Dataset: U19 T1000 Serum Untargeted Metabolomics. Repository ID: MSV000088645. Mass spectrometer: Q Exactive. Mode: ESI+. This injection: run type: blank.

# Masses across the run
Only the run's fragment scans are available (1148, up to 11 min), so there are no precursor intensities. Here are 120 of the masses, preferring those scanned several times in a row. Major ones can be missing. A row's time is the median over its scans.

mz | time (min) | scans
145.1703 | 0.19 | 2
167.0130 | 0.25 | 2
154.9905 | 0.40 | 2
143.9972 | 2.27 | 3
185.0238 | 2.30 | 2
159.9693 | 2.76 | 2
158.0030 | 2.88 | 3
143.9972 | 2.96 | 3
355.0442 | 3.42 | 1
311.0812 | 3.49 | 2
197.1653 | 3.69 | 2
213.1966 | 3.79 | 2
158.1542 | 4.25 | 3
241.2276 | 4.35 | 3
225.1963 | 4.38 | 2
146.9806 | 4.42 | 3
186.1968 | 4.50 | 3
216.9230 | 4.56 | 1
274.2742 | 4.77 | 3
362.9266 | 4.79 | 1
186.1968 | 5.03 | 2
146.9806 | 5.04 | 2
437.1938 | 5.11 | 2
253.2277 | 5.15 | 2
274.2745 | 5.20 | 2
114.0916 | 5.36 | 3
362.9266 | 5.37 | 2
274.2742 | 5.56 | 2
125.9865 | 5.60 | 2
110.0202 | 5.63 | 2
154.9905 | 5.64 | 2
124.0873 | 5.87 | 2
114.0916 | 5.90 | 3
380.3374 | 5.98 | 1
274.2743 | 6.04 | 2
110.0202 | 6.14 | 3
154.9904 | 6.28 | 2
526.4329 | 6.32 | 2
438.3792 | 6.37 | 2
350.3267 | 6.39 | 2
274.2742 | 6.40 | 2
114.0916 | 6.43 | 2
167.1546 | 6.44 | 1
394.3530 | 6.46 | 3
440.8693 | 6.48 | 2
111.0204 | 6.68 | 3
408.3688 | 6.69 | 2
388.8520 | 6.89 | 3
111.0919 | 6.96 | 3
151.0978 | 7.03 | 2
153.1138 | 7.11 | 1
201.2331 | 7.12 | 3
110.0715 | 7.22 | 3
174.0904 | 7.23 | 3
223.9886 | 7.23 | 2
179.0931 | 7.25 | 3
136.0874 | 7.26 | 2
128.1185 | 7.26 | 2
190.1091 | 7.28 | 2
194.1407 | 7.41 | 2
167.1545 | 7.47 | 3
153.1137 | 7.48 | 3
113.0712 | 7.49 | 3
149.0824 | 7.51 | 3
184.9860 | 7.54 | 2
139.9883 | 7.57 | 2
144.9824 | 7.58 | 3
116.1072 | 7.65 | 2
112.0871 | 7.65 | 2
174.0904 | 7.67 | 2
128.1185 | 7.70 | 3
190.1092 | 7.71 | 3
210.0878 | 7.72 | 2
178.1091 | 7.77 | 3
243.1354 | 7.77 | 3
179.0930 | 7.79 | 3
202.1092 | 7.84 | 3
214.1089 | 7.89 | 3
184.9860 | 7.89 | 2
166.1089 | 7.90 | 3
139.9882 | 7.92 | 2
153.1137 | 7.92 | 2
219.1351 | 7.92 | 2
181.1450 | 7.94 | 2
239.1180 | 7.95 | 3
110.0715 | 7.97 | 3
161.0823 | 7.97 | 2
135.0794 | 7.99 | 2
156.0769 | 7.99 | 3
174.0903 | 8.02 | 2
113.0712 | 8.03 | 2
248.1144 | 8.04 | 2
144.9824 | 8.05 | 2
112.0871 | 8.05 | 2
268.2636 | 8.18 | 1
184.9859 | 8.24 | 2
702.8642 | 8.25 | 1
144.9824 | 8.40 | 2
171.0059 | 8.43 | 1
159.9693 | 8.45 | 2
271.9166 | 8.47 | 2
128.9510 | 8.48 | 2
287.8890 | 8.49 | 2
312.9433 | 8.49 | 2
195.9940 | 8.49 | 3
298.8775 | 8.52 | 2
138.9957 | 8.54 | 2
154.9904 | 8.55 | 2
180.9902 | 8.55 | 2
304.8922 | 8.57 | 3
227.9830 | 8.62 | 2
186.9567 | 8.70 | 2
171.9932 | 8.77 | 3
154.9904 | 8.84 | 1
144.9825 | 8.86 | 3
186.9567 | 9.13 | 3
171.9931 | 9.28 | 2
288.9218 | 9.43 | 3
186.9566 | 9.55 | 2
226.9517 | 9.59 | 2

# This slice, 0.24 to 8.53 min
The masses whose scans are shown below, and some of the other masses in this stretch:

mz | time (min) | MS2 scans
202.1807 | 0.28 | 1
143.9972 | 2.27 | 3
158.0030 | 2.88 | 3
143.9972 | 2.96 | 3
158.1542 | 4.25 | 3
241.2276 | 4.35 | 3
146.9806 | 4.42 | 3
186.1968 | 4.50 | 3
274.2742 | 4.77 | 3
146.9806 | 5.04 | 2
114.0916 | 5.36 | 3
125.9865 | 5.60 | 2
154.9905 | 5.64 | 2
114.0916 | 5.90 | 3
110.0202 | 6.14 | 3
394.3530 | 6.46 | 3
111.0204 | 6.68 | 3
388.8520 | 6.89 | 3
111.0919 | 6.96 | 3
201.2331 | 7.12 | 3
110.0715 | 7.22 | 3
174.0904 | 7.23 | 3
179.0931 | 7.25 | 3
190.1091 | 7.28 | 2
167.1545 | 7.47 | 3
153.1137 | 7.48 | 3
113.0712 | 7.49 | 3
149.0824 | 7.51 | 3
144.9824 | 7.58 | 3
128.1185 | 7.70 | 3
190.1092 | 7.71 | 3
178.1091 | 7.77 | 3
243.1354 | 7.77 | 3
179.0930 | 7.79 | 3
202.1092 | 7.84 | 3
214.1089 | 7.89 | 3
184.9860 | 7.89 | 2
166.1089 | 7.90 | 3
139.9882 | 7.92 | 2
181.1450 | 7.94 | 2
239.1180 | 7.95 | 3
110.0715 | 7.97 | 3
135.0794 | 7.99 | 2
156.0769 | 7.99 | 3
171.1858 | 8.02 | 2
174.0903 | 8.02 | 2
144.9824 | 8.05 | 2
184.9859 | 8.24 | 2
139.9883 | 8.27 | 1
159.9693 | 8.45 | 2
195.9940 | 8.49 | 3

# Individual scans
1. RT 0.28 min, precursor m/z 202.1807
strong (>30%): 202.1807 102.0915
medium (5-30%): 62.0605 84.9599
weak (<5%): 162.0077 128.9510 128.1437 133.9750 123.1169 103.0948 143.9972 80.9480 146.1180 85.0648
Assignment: Formula C11H23NO2, ion [M+H]+. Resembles 4-Hydroxy-1-(2-hydroxyethyl)-2,2,6,6-tetramethylpiperidine (CC1(C)CC(O)CC(C)(C)N1CCO) but not peak for peak; possibly an isomer.
Peak assignments:
- 62.0605: C2H8NO+
- 85.0648: C5H9O+
- 102.0915: C5H12NO+
- 123.1169: C9H15+
- 146.1180: C7H16NO2+
- 202.1807: C11H24NO2+ precursor

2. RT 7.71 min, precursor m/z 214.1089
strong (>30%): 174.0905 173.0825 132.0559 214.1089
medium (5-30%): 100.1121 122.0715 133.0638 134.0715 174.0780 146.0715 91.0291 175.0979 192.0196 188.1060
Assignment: The ion is C11H12N5+. A better scan would help confirm this. (p = 0.95).
Peak assignments:
- 91.0291: C5H3N2+
- 122.0715: C6H8N3+
- 132.0559: C7H6N3+
- 133.0638: C7H7N3+•
- 134.0715: C7H8N3+
- 146.0715: C8H8N3+
- 173.0825: C9H9N4+
- 174.0780: C8H8N5+
- 174.0905: C9H10N4+•
- 175.0979: C9H11N4+
- 188.1060: C10H12N4+•
- 214.1089: C11H12N5+ precursor

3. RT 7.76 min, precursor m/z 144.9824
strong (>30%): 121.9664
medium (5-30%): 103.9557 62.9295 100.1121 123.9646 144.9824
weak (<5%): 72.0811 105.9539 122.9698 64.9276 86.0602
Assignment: Reads as inorganic or metal-containing ion. (p = 0.80)

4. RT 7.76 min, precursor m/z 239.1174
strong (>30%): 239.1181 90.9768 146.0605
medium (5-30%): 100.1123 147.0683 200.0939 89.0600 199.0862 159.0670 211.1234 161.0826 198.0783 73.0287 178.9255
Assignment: Best ion formula, uncertain: C15H15N2O+. A better scan would help confirm this.

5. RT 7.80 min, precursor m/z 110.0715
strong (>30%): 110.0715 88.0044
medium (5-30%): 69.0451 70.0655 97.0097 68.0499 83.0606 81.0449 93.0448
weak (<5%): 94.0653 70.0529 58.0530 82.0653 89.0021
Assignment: The ion is C5H8N3+. (p = 1.00).
Peak assignments:
- 68.0499: C4H6N+
- 69.0451: C3H5N2+
- 70.0655: C4H8N+
- 81.0449: C4H5N2+
- 83.0606: C4H7N2+
- 93.0448: C5H5N2+
- 110.0715: C5H8N3+ precursor

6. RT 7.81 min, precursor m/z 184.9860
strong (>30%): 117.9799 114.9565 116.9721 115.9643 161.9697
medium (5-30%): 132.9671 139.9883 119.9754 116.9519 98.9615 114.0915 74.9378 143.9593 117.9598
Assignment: Reads as inorganic or metal-containing ion. A better scan would help confirm this. (p = 0.78)

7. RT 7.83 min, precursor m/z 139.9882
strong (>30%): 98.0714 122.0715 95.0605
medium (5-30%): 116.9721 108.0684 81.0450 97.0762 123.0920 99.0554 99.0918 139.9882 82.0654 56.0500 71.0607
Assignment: Formula: undetermined. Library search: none.

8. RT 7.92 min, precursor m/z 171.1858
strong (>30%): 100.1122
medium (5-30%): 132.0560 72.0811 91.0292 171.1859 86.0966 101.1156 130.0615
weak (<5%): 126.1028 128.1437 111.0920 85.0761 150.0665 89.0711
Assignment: Likely formula C10H22N2 ([M+H]+, ion C10H23N2+). (p = 0.80).
Peak assignments:
- 72.0811: C4H10N+
- 86.0966: C5H12N+
- 100.1122: C6H14N+
- 128.1437: C8H18N+
- 171.1859: C10H23N2+ precursor

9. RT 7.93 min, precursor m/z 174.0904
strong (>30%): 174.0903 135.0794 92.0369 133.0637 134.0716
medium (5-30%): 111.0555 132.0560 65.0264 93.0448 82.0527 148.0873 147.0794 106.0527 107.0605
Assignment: Mass differences fit HCN to 147.0794. By mass alone: 134.0716 C7H8N3+, 132.0560 C7H6N3+, 107.0605 C6H7N2+. Formula: undetermined. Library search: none.

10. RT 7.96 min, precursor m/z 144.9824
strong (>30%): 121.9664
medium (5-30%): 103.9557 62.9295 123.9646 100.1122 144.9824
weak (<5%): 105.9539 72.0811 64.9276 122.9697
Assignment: Reads as inorganic or metal-containing ion. (p = 0.80)

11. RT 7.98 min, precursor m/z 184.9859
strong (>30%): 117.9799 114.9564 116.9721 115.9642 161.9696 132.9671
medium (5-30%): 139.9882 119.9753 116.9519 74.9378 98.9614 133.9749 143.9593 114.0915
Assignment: Reads as inorganic or metal-containing ion. A better scan would help confirm this. (p = 0.78)

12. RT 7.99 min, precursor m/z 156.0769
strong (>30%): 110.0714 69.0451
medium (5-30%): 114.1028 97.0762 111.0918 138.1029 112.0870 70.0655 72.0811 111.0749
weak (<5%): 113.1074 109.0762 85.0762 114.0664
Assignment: [M+H]+ of C6H9N3O2; best candidate, uncertain: histidine, NC(Cc1c[nH]cn1)C(=O)O. (p = 0.63).
Peak assignments:
- 69.0451: C3H5N2+
- 70.0655: C4H8N+
- 72.0811: C4H10N+
- 97.0762: C5H9N2+
- 110.0714: C5H8N3+
- 112.0870: C5H10N3+
Structure candidates for C6H9N3O2 [M+H]+, most likely first:
- 0.63 histidine, NC(Cc1c[nH]cn1)C(=O)O
- 0.37 none of these

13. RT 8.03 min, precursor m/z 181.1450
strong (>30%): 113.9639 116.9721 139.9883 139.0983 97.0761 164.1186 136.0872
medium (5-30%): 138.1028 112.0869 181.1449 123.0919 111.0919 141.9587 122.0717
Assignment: The ion is C9H17N4+. A better scan would help confirm this. (p = 0.96).
Peak assignments:
- 97.0761: C5H9N2+
- 111.0919: C6H11N2+
- 112.0869: C5H10N3+
- 122.0717: C6H8N3+
- 123.0919: C7H11N2+
- 136.0872: C7H10N3+
- 138.1028: C7H12N3+
- 139.0983: C6H11N4+
- 164.1186: C9H14N3+
- 181.1449: C9H17N4+ precursor

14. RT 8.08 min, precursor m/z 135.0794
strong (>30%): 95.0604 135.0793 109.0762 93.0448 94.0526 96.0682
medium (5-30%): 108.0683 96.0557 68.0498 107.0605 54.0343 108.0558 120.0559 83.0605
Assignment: Mass differences fit HCN to 108.0683. By mass alone: 120.0559 C6H6N3+, 108.0558 C5H6N3+, 107.0605 C6H7N2+, 96.0557 C4H6N3+, 95.0604 C5H7N2+, 93.0448 C5H5N2+, 68.0498 C4H6N+. Formula: undetermined. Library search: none.

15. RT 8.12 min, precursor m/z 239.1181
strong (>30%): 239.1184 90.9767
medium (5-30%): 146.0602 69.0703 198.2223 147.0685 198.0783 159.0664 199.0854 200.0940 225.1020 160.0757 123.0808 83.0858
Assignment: Likely formula C15H14N2O ([M+H]+, ion C15H15N2O+). A better scan would help confirm this. (p = 0.76).
Peak assignments:
- 69.0703: C5H9+
- 123.0808: C8H11O+
- 146.0602: C9H8NO+
- 147.0685: C9H9NO+•
- 160.0757: C10H10NO+
- 198.0783: C12H10N2O+•
- 200.0940: C12H12N2O+•
- 225.1020: C14H13N2O+
- 239.1184: C15H15N2O+ precursor

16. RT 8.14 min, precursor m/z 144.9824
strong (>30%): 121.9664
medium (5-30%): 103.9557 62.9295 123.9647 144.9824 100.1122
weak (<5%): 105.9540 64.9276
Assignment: Reads as inorganic or metal-containing ion. (p = 0.80)

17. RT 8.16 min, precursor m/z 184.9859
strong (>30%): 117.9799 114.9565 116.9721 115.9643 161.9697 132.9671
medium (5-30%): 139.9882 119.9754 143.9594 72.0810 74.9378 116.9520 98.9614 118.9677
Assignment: Reads as inorganic or metal-containing ion. A better scan would help confirm this. (p = 0.78)

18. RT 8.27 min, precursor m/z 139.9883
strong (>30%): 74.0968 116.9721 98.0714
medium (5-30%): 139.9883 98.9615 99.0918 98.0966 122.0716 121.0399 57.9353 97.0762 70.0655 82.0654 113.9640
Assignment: Reads as inorganic or metal-containing ion. A better scan would help confirm this. (p = 0.78)

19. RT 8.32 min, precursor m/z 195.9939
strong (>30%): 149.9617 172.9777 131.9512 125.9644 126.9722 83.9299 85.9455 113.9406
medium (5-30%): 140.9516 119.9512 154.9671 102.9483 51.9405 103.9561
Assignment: Reads as inorganic or metal-containing ion. (p = 0.80)

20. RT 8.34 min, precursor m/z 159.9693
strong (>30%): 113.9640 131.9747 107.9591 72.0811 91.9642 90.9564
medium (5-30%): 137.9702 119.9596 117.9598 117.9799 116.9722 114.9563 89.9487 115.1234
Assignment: Reads as inorganic or metal-containing ion. (p = 0.80)

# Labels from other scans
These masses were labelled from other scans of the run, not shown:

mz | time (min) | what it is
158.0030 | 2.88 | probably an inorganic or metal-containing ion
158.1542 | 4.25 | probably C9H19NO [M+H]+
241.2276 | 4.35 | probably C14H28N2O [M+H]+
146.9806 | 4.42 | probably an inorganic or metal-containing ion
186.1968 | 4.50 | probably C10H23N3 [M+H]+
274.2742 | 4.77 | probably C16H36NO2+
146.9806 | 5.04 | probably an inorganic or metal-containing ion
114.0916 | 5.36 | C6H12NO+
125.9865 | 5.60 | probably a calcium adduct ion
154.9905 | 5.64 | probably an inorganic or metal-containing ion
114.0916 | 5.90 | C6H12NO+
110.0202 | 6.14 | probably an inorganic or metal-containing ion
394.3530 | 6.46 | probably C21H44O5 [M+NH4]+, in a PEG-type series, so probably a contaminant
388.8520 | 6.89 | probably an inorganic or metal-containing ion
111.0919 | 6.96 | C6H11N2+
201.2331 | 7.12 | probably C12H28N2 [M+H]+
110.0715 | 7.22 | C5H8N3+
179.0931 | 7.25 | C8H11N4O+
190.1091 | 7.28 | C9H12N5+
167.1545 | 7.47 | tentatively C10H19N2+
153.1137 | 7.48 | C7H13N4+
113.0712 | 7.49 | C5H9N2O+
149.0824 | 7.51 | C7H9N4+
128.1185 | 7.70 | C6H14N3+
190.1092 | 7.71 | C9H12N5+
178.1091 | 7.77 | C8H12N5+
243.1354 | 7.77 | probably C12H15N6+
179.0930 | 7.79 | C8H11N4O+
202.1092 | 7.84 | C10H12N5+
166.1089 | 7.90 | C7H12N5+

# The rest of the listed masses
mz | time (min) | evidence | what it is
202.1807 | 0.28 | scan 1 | tentatively 4-Hydroxy-1-(2-hydroxyethyl)-2,2,6,6-tetramethylpiperidine or an isomer, C11H23NO2 [M+H]+, usually a lab contaminant
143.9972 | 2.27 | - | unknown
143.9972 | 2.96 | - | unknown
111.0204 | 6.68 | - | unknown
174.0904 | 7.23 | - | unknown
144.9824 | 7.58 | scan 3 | probably an inorganic or metal-containing ion
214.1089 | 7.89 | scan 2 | probably C11H12N5+
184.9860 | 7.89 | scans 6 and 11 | probably an inorganic or metal-containing ion
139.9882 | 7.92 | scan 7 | unknown
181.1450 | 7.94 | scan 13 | probably C9H17N4+
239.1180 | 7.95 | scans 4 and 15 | probably C15H14N2O [M+H]+
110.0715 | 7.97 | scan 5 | C5H8N3+
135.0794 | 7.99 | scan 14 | unknown
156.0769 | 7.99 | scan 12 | tentatively histidine, C6H9N3O2 [M+H]+
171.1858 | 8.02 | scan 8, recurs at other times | probably C10H22N2 [M+H]+ (perhaps background, or a peak's tail)
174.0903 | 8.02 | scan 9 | unknown
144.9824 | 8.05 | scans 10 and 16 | probably an inorganic or metal-containing ion
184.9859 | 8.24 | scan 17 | probably an inorganic or metal-containing ion
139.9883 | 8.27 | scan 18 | probably an inorganic or metal-containing ion
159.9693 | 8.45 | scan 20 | probably an inorganic or metal-containing ion
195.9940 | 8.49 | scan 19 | probably an inorganic or metal-containing ion